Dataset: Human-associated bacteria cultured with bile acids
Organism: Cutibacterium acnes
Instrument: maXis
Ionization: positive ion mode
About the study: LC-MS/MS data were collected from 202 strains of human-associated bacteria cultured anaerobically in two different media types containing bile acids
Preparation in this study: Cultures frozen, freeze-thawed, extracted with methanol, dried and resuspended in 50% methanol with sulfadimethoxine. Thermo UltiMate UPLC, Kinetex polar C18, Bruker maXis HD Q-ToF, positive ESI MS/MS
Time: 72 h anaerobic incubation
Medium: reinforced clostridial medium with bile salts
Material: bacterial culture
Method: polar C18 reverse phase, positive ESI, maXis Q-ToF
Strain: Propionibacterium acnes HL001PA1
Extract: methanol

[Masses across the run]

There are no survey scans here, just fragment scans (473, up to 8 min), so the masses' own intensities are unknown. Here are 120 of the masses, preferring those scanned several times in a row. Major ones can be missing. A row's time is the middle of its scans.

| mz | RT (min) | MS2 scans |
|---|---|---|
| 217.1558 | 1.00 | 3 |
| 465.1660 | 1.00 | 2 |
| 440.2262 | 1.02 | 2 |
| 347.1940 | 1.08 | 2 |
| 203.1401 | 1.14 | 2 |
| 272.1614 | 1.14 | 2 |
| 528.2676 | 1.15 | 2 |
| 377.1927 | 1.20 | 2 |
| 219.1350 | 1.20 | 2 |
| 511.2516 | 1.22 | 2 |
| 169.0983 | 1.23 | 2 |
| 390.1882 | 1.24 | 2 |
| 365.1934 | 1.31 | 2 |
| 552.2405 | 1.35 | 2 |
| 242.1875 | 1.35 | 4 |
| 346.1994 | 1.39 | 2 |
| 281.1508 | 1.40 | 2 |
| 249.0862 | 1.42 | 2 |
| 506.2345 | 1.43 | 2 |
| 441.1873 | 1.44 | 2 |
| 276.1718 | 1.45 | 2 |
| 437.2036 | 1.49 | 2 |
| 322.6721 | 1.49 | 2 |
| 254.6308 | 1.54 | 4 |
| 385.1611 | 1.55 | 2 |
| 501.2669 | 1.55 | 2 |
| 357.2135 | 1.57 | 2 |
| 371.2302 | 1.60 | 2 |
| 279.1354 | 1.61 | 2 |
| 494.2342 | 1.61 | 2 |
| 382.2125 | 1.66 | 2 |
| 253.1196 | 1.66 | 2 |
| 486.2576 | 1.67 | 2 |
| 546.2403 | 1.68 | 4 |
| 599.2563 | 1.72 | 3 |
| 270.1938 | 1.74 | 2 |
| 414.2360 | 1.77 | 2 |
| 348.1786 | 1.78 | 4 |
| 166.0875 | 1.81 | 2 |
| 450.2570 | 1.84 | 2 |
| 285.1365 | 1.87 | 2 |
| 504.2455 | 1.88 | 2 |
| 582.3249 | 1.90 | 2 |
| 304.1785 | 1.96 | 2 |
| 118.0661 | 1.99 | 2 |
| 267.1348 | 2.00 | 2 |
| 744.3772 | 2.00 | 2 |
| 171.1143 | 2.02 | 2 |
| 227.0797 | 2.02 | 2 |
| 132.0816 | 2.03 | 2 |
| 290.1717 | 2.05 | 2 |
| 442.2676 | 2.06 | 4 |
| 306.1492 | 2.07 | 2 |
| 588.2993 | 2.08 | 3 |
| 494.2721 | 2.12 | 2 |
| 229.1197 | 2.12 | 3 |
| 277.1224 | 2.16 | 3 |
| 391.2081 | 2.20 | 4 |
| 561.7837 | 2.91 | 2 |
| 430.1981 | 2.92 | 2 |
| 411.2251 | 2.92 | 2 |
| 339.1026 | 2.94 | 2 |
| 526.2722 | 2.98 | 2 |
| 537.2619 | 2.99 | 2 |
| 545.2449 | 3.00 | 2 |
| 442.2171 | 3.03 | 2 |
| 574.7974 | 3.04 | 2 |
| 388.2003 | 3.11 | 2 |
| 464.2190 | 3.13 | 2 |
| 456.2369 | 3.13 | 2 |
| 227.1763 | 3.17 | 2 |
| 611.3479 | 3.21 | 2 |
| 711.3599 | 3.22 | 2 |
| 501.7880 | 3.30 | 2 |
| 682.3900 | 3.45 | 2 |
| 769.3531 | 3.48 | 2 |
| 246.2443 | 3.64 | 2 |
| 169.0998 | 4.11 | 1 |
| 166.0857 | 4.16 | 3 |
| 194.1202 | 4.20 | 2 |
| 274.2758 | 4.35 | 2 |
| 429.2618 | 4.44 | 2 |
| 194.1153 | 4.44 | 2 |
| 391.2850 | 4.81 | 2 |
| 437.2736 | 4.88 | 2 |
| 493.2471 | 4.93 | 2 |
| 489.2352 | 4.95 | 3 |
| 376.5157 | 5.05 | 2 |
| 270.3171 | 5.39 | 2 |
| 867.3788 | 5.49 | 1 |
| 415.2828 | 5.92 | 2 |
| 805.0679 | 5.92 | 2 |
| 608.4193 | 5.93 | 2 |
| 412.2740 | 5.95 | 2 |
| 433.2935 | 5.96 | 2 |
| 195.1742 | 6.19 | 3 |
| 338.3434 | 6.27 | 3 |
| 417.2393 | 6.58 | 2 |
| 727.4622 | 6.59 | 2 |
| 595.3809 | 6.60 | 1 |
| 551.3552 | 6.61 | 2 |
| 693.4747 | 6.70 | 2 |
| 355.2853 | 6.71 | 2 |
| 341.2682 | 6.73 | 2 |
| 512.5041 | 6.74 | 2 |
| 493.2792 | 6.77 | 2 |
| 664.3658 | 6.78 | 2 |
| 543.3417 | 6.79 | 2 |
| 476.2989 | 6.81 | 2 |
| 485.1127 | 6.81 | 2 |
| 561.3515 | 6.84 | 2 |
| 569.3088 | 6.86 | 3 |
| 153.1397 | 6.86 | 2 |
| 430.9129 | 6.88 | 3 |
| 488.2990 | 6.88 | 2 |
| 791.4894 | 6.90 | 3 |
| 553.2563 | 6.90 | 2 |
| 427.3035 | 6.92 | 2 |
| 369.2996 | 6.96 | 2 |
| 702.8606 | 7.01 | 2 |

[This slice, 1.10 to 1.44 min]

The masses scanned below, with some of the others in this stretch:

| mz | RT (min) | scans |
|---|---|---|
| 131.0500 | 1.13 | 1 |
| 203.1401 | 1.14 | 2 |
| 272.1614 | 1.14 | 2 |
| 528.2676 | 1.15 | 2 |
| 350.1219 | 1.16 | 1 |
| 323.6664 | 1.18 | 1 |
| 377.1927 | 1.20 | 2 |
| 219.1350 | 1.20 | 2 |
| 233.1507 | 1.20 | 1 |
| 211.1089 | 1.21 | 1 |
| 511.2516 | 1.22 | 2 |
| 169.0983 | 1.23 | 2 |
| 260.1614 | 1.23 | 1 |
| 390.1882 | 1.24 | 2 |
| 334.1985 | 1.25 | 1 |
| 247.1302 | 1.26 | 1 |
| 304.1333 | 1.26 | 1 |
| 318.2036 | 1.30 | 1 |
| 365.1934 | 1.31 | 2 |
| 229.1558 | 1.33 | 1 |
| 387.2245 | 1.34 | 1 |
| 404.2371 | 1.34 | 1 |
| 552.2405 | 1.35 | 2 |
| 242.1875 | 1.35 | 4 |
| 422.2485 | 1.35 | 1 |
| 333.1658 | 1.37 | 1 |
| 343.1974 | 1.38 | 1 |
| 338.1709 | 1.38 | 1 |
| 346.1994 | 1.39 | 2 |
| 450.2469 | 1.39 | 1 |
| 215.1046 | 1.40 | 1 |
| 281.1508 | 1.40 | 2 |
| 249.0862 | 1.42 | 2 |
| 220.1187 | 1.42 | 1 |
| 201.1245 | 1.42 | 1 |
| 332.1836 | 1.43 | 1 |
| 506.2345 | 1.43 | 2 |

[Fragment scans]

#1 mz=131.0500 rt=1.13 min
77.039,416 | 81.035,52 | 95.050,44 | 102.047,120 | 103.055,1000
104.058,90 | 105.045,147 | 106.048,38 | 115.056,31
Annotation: Ion formula C9H7O+; adduct and structure open. This scan alone may not settle the call. (p = 0.96).
Annotated peaks: 77.039: C6H5+ (loss of C3H2O); 102.047: C8H6+•; 103.055: C8H7+ (loss of CO)

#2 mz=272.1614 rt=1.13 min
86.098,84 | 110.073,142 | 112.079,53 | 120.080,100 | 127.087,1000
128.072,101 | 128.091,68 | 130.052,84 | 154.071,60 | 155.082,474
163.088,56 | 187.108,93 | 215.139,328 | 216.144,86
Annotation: Tentatively Gly-Pro-Val, CC(C)C(NC(=O)C1CCCN1C(=O)CN)C(=O)O or a related isomer (C12H21N3O4, [M+H]+). (p = 0.63).
Annotated peaks: 120.080: C8H10N+ (loss of C4H12N2O4); 127.087: C6H11N2O+ (loss of C6H11NO3); 155.082: C7H11N2O2+ (loss of C5H11NO2); 187.108: C8H15N2O3+ (loss of C4H7NO); 215.139: C10H19N2O3+ (loss of C2H3NO)

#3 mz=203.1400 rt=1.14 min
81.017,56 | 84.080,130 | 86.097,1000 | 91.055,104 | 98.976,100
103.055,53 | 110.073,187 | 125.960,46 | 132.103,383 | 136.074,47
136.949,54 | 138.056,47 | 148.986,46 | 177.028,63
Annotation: C9H19N2O3+; most likely C9H18N2O3 as [M+H]+. No structure assigned. (p = 0.84).
Chance of each structure for C9H18N2O3 [M+H]+: Ala-Leu, CC(C)CC(NC(=O)C(C)N)C(=O)O: 0.26; H-Beta-Ala-Leu-OH, CC(C)CC(NC(=O)CCN)C(=O)O: 0.09; Ala-Ile, CCC(C)C(NC(=O)C(C)N)C(=O)O: 0.08; other: 0.57
Annotated peaks: 84.080: C5H10N+ (loss of C4H9NO3); 86.097: C5H12N+ (loss of C4H7NO3)

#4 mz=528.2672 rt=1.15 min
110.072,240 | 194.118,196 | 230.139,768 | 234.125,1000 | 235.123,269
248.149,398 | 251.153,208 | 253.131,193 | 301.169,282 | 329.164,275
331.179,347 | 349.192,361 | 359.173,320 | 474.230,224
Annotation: C23H38N5O9+; most likely C23H37N5O9 as [M+H]+. No structure assigned. (p = 0.80).
Chance of each structure for C23H37N5O9 [M+H]+: CC(C)CC(NCC(=O)C(O)C(O)C(O)CO)C(=O)NC(Cc1cnc[nH]1)C(=O)N1CCCC1C(=O)O (in silico): 0.17; CCC(C)C(NCC(=O)C(O)C(O)C(O)CO)C(=O)NC(Cc1cnc[nH]1)C(=O)N1CCCC1C(=O)O (in silico): 0.03; other: 0.80
Annotated peaks: 110.072: C5H8N3+; 194.118: C11H16NO2+; 235.123: C16H15N2+; 251.153: C17H19N2+; 301.169: C21H21N2+; 349.192: C22H25N2O2+; 359.173: C20H25NO5+•; 474.230: C20H34N4O9+•

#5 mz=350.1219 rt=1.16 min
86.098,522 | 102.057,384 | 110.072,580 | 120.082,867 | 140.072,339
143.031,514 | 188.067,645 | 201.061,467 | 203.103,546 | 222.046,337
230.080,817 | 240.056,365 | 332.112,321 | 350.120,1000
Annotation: Tentative composition C15H21NNaO7+. This scan alone may not settle the call.

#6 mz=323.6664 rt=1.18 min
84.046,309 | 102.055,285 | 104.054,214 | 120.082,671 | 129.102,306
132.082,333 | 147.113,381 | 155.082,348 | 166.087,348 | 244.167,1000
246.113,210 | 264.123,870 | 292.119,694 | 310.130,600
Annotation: Small ions: 102.055 C4H8NO2+.

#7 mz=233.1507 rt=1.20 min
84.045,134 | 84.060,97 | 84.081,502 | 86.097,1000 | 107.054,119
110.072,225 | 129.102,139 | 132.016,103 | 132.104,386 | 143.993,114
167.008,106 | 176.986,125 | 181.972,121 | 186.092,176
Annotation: Tentative composition C10H21N2O4+. (p = 0.53).
Annotated peaks: 84.081: C5H10N+ (loss of C5H11NO4); 86.097: C5H12N+ (loss of C5H9NO4); 129.102: C6H13N2O+ (loss of C4H8O3)

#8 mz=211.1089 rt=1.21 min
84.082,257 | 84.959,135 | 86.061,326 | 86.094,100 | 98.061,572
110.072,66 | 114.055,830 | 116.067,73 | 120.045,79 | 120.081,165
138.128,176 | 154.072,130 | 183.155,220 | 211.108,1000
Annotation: Tentatively Cyclic-Pro-hyp, O=C1C2CC(O)CN2C(=O)C2CCCN12 or a related isomer (C10H14N2O3, [M+H]+). This scan alone may not settle the call. (p = 0.58).
Annotated peaks: 84.082: C5H10N+ (loss of C5H5NO3); 98.061: C5H8NO+ (loss of C5H7NO2); 114.055: C5H8NO2+ (loss of C5H7NO); 120.045: C7H6NO+ (loss of C3H9NO2); 120.081: C8H10N+ (loss of C2H5NO3); 211.108: C10H15N2O3+ (precursor)

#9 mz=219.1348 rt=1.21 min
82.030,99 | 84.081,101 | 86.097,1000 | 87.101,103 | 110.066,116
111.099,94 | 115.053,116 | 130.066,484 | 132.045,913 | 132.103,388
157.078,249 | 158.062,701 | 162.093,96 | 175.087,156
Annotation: Ion formula C9H19N2O4+; adduct and structure open. This scan alone may not settle the call. Much of the strong signal is not assigned to this ion.

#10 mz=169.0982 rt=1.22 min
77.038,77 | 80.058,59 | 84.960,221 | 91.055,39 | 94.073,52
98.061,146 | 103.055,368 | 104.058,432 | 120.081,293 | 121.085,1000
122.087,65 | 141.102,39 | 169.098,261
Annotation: Tentative composition C8H13N2O2+.

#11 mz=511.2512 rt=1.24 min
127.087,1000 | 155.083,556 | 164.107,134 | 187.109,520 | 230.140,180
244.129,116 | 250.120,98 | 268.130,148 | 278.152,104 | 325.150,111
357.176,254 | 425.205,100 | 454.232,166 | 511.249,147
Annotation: Tentatively CC(NC(=O)C1CCCN1C(=O)CNC(=O)C1CC(O)CN1C(=O)C1CCCN1C(=O)CN)C(=O)O or a related isomer (C22H34N6O8, [M+H]+). (p = 0.69).
Annotated peaks: 127.087: C6H11N2O+; 164.107: C10H14NO+; 244.129: C10H18N3O4+; 268.130: C12H18N3O4+; 325.150: C14H21N4O5+ (loss of C8H14N2O3); 357.176: C15H25N4O6+ (loss of C7H10N2O2); 454.232: C20H32N5O7+ (loss of C2H3NO); 511.249: C22H35N6O8+ (precursor)

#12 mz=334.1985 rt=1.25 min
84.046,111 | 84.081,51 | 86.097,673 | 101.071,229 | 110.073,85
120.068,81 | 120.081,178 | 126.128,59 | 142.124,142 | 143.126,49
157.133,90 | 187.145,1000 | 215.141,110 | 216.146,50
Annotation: C14H28N3O6+; most likely C14H27N3O6 as [M+H]+. No structure assigned.

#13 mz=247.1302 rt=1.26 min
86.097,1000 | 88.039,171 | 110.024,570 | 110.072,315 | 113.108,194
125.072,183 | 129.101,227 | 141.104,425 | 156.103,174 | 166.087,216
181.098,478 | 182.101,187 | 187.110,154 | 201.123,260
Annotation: Tentatively aspartylleucine, CC(C)CC(NC(=O)C(N)CC(=O)O)C(=O)O or a related isomer (C10H18N2O5, [M+H]+). (p = 0.57).
Annotated peaks: 86.097: C5H12N+ (loss of C5H7NO5); 88.039: C3H6NO2+ (loss of C7H13NO3); 110.024: C5H4NO2+; 129.101: C6H13N2O+ (loss of C4H6O4); 166.087: C9H12NO2+; 201.123: C9H17N2O3+ (loss of CH2O2)

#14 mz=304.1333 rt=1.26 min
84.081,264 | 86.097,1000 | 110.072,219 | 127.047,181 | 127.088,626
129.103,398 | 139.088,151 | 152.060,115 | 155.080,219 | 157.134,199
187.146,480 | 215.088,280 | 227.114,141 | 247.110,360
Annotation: C12H22N3O4S+; most likely C12H21N3O4S as [M+H]+. No structure assigned. This scan alone may not settle the call. (p = 0.72).
Chance of each structure for C12H21N3O4S [M+H]+: Gly-Pro-Met, CSCCC(NC(=O)C1CCCN1C(=O)CN)C(=O)O: 0.23; other: 0.77
Annotated peaks: 84.081: C5H10N+; 86.097: C5H12N+; 110.072: C5H8N3+ (loss of C7H14O4S); 129.103: C6H13N2O+ (loss of C6H9NO3S); 157.134: C8H17N2O+ (loss of C4H5NO3S); 227.114: C11H17NO4+•; 247.110: C10H19N2O3S+ (loss of C2H3NO)

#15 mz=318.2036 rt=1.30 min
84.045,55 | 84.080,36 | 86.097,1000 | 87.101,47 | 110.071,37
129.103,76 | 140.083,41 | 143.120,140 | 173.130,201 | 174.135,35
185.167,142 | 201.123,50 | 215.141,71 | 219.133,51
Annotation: C14H28N3O5+; most likely C14H27N3O5 as [M+H]+. No structure assigned. (p = 0.86).
Chance of each structure for C14H27N3O5 [M+H]+: Val-Leu-Ser, CC(C)CC(NC(=O)C(N)C(C)C)C(=O)NC(CO)C(=O)O: 0.07; Leu-Ser-Val, CC(C)CC(N)C(=O)NC(CO)C(=O)NC(C(=O)O)C(C)C: 0.04; Ser-Leu-Val, CC(C)CC(NC(=O)C(N)CO)C(=O)NC(C(=O)O)C(C)C: 0.04; Val-Ile-Ser, CCC(C)C(NC(=O)C(N)C(C)C)C(=O)NC(CO)C(=O)O: 0.03; other: 0.82
Annotated peaks: 84.045: C4H6NO+; 86.097: C5H12N+; 129.103: C6H13N2O+ (loss of C8H15NO4); 201.123: C9H17N2O3+ (loss of C5H11NO2); 219.133: C9H19N2O4+ (loss of C5H9NO)

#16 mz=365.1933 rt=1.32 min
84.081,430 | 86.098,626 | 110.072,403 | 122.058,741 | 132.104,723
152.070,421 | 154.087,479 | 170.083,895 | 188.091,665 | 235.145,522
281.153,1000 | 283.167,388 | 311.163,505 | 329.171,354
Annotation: C15H29N2O8+; most likely C15H28N2O8 as [M+H]+. No structure assigned.

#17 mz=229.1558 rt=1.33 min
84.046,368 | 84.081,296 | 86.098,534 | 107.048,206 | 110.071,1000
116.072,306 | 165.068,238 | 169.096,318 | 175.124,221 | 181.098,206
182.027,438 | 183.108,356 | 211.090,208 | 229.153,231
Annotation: Tentative composition C11H21N2O3+. This scan alone may not settle the call. Much of the strong signal is not assigned to this ion.

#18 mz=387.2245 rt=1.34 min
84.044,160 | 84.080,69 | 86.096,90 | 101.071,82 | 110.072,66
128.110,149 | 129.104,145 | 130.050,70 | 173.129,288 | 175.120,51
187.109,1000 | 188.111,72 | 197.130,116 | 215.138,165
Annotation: Ion formula C17H31N4O6+; adduct and structure open. This scan alone may not settle the call.

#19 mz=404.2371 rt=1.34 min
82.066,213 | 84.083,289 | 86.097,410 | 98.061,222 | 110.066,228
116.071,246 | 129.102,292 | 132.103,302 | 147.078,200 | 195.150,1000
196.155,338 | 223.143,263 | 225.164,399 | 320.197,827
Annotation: Tentative composition C18H34N3O7+. This scan alone may not settle the call. (p = 0.70).
Annotated peaks: 82.066: C5H8N+; 86.097: C5H12N+; 116.071: C5H10NO2+; 129.102: C6H13N2O+; 195.150: C11H19N2O+; 225.164: C17H21+; 320.197: C17H26N3O3+

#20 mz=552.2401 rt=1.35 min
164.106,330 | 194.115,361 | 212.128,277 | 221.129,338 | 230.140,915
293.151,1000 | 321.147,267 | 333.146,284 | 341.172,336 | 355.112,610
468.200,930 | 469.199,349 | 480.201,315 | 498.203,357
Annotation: C22H38N3O13+; most likely C22H37N3O13 as [M+H]+. No structure assigned. (p = 0.74).
Annotated peaks: 164.106: C10H14NO+; 212.128: C11H18NO3+; 221.129: C12H17N2O2+; 230.140: C14H18N2O+•; 293.151: C15H21N2O4+; 341.172: C16H25N2O6+; 468.200: C21H30N3O9+; 498.203: C19H34N2O13+•

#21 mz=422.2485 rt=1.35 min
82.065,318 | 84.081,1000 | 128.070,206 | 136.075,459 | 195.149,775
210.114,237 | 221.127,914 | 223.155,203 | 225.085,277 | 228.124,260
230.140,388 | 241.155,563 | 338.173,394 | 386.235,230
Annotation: C18H36N3O8+; most likely C18H35N3O8 as [M+H]+. No structure assigned. This scan alone may not settle the call. (p = 0.72).
Annotated peaks: 82.065: C5H8N+; 84.081: C5H10N+; 128.070: C6H10NO2+; 136.075: C8H10NO+; 195.149: C11H19N2O+; 210.114: C11H16NO3+; 223.155: C10H23O5+ (loss of C8H13N3O3); 228.124: C11H18NO4+ (loss of C7H18N2O4); 230.140: C14H18N2O+•; 241.155: C12H21N2O3+ (loss of C6H15NO5)

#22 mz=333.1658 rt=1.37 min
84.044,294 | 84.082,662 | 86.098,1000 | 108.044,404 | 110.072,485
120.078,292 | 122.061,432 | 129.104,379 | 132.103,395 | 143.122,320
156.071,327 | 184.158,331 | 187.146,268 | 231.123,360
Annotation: Tentative composition C14H25N2O7+. This ion alone may not settle the call.

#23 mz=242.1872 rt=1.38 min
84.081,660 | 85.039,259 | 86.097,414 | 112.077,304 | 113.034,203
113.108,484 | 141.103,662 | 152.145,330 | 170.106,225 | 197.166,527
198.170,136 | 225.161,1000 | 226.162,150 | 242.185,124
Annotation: C12H24N3O2+; most likely C12H23N3O2 as [M+H]+. No structure assigned. (p = 0.72).
Chance of each structure for C12H23N3O2 [M+H]+: 3-(4-aminobutyl)-6-(2-methylpropyl)piperazine-2,5-dione, CC(C)CC1NC(=O)C(CCCCN)NC1=O: 0.40; 3-(4-aminobutyl)-6-[(2S)-butan-2-yl]piperazine-2,5-dione, CCC(C)C1NC(=O)C(CCCCN)NC1=O (in silico): 0.10; other: 0.50
Annotated peaks: 84.081: C5H10N+ (loss of C7H14N2O2); 85.039: C3H5N2O+ (loss of C9H19NO); 86.097: C5H12N+ (loss of C7H12N2O2); 113.034: C4H5N2O2+ (loss of C8H19N); 113.108: C6H13N2+ (loss of C6H11NO2); 197.166: C11H21N2O+ (loss of CH3NO); 225.161: C12H21N2O2+ (loss of NH3); 242.185: C12H24N3O2+ (precursor)

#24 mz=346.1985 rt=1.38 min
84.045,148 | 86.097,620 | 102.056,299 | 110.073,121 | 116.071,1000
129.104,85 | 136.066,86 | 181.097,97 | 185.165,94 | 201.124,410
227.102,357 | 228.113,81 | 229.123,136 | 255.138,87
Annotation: C15H28N3O6+; most likely C15H27N3O6 as [M+H]+. No structure assigned. (p = 0.89).
Annotated peaks: 84.045: C4H6NO+; 86.097: C5H12N+; 102.056: C4H8NO2+; 116.071: C5H10NO2+; 181.097: C9H13N2O2+ (loss of C6H15NO4); 185.165: C10H21N2O+ (loss of C5H7NO5); 201.124: C9H17N2O3+ (loss of C6H11NO3); 227.102: C10H15N2O4+ (loss of C5H13NO2); 228.113: C13H14N3O+

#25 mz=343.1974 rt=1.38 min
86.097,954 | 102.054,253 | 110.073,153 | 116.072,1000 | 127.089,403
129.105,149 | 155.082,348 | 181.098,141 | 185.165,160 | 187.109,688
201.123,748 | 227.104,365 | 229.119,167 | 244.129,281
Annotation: C15H27N4O5+; most likely C15H26N4O5 as [M+H]+. No structure assigned. (p = 0.73).
Annotated peaks: 86.097: C5H12N+; 102.054: C4H8NO2+; 155.082: C7H11N2O2+ (loss of C8H16N2O3); 181.098: C9H13N2O2+ (loss of C6H14N2O3); 185.165: C10H21N2O+ (loss of C5H6N2O4); 201.123: C9H17N2O3+ (loss of C6H10N2O2); 227.104: C13H13N3O+•; 229.119: C10H17N2O4+ (loss of C5H10N2O); 244.129: C10H18N3O4+ (loss of C5H9NO)

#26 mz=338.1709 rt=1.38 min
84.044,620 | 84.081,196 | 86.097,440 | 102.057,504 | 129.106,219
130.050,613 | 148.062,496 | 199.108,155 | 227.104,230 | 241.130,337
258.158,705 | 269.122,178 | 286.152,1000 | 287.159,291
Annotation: Ranked ion formulas (unconfirmed): C16H24N3O5+, score 0.25. Small ions: 130.050 C5H8NO3+, 84.081 C5H10N+, 84.044 C4H6NO+.

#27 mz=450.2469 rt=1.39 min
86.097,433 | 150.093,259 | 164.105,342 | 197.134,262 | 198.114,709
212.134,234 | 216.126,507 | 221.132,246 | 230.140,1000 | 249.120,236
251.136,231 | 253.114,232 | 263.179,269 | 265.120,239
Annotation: Small ions: 86.097 C5H12N+.

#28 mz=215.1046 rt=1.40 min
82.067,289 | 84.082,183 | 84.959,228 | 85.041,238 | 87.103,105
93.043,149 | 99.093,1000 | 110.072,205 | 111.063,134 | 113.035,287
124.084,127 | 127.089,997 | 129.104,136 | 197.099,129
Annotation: Precursor loses C3H2O3 to 129.104. Small ions: 99.093 C5H11N2+.

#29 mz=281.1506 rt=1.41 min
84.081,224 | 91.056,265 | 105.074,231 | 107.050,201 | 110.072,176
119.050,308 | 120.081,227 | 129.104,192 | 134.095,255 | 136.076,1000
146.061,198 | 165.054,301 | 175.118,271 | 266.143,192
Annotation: C14H21N2O4+; most likely C14H20N2O4 as [M+H]+. No structure assigned. (p = 0.78).
Chance of each structure for C14H20N2O4 [M+H]+: 2-(5-aminopentanoylamino)-3-(4-hydroxyphenyl)propanoic acid, NCCCCC(=O)NC(Cc1ccc(O)cc1)C(=O)O: 0.10; other: 0.90
Annotated peaks: 84.081: C5H10N+ (loss of C9H11NO4); 107.050: C7H7O+ (loss of C7H14N2O3); 119.050: C8H7O+ (loss of C6H14N2O3); 120.081: C8H10N+ (loss of C6H11NO4); 134.095: C9H12N+ (loss of C5H9NO4); 136.076: C8H10NO+ (loss of C6H11NO3); 165.054: C9H9O3+ (loss of C5H12N2O)

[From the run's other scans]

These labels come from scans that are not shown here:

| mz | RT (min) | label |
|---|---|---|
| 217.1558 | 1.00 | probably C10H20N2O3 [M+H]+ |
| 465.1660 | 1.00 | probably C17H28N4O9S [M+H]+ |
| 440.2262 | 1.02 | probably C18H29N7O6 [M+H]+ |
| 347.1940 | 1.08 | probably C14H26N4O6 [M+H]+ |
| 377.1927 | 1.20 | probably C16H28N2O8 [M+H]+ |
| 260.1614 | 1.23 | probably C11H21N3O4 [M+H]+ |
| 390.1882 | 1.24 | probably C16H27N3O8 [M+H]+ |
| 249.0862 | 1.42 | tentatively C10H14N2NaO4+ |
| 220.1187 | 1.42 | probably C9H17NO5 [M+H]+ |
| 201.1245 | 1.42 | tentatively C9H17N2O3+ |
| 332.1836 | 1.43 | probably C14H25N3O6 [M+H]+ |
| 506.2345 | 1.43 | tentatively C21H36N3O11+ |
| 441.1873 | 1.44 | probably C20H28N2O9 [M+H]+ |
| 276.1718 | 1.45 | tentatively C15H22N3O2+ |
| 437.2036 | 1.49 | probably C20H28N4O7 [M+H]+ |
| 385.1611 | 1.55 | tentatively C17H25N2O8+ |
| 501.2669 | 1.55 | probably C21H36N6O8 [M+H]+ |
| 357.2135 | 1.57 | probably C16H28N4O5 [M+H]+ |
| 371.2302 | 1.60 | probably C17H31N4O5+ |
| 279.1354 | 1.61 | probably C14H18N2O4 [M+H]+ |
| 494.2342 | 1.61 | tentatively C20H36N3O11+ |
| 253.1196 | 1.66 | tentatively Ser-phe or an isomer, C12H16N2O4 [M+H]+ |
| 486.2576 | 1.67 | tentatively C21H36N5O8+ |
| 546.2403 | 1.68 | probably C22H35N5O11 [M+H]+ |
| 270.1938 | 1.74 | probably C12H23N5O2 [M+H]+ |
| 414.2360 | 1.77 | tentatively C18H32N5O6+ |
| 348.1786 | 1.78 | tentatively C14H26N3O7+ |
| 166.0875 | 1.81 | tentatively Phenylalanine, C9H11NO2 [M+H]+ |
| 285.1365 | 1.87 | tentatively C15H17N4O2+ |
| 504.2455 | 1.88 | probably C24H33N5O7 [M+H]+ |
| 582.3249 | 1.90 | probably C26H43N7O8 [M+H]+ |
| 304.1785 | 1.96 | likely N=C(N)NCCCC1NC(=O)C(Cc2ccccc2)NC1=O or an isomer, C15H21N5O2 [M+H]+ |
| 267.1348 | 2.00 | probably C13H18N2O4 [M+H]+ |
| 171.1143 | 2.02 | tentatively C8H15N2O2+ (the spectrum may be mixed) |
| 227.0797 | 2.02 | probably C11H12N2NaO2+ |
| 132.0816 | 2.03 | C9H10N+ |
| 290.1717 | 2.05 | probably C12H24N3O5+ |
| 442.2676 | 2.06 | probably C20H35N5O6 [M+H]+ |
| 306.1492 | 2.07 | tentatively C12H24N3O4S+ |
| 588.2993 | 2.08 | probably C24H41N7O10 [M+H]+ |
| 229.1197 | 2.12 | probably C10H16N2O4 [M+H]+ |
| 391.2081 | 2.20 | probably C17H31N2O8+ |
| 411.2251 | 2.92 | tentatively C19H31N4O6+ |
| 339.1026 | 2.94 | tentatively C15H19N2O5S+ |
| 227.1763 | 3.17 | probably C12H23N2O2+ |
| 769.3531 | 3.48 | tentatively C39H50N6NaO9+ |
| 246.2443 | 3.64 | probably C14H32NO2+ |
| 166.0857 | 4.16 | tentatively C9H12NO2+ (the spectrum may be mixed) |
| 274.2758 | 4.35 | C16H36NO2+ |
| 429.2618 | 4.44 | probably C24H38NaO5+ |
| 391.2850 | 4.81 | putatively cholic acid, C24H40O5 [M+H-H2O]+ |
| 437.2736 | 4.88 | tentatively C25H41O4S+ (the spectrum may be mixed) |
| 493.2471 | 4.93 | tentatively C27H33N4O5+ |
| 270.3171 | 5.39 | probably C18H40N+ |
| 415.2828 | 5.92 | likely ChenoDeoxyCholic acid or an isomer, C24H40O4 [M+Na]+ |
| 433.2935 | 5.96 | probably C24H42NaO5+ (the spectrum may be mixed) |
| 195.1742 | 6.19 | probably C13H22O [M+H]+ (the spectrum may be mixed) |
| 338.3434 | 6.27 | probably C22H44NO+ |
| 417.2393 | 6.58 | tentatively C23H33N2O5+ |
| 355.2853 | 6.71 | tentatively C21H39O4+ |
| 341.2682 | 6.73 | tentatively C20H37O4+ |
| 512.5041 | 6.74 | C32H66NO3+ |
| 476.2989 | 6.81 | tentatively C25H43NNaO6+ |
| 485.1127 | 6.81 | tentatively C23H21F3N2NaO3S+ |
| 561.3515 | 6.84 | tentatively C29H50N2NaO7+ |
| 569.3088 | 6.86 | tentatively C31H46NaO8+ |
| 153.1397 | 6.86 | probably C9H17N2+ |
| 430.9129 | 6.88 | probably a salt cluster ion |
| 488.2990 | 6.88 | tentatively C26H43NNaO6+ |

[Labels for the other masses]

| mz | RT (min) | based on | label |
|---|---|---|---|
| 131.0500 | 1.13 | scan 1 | probably C9H7O+ |
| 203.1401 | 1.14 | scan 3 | probably C9H18N2O3 [M+H]+ |
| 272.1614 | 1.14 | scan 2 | tentatively Gly-Pro-Val or an isomer, C12H21N3O4 [M+H]+ |
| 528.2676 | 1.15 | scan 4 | probably C23H37N5O9 [M+H]+ |
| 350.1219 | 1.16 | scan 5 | tentatively C15H21NNaO7+ |
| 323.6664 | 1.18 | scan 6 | unassigned |
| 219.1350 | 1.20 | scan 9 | probably C9H19N2O4+ (the spectrum may be mixed) |
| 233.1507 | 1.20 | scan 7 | tentatively C10H21N2O4+ |
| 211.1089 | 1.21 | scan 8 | tentatively Cyclic-Pro-hyp or an isomer, C10H14N2O3 [M+H]+ |
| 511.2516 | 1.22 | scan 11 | tentatively CC(NC(=O)C1CCCN1C(=O)CNC(=O)C1CC(O)CN1C(=O)C1CCCN1C(=O)CN)C(=O)O or an isomer, C22H34N6O8 [M+H]+ |
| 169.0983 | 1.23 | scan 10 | tentatively C8H13N2O2+ |
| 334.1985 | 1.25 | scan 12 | probably C14H27N3O6 [M+H]+ |
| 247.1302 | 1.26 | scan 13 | tentatively aspartylleucine or an isomer, C10H18N2O5 [M+H]+ |
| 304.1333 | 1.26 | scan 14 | probably C12H21N3O4S [M+H]+ |
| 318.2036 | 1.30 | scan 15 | probably C14H27N3O5 [M+H]+ |
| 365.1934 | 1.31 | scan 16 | probably C15H28N2O8 [M+H]+ |
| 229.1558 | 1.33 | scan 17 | tentatively C11H21N2O3+ (the spectrum may be mixed) |
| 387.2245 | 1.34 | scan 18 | probably C17H31N4O6+ |
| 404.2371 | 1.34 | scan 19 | tentatively C18H34N3O7+ |
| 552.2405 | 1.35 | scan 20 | probably C22H37N3O13 [M+H]+ |
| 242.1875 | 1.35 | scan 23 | probably C12H23N3O2 [M+H]+ |
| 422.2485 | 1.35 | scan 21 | probably C18H35N3O8 [M+H]+ |
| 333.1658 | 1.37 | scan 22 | tentatively C14H25N2O7+ |
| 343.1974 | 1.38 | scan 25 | probably C15H26N4O5 [M+H]+ |
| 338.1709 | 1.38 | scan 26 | unassigned |
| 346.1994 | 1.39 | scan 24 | probably C15H27N3O6 [M+H]+ |
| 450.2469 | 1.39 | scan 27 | unassigned |
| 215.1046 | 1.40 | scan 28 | unassigned |
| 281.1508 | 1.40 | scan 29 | probably C14H20N2O4 [M+H]+ |
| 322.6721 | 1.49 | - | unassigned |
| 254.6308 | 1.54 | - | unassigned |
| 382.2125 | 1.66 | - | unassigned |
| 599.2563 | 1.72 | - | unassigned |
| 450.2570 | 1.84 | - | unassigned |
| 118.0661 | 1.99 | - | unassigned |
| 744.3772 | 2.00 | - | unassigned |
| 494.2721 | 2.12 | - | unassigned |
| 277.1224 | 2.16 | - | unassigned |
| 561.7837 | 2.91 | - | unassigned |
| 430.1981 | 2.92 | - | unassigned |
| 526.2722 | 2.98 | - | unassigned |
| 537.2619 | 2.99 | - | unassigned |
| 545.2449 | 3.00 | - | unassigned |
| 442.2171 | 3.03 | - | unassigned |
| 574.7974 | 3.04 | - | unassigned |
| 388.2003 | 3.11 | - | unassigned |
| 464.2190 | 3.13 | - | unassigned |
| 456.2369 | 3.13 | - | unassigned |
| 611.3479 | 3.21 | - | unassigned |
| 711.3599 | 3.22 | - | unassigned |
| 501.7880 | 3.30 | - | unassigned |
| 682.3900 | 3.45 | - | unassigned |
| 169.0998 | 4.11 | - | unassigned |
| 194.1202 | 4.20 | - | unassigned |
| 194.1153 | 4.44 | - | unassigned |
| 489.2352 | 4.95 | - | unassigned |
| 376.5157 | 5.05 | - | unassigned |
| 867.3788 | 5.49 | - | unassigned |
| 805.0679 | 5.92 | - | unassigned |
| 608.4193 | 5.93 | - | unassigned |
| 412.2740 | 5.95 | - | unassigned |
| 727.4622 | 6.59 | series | likely an ethoxylated polymer, one of a series 44.026 Da apart in neutral mass |
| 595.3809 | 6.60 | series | likely an ethoxylated polymer, one of a series 44.026 Da apart in neutral mass |
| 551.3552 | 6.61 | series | likely an ethoxylated polymer, one of a series 44.026 Da apart in neutral mass |
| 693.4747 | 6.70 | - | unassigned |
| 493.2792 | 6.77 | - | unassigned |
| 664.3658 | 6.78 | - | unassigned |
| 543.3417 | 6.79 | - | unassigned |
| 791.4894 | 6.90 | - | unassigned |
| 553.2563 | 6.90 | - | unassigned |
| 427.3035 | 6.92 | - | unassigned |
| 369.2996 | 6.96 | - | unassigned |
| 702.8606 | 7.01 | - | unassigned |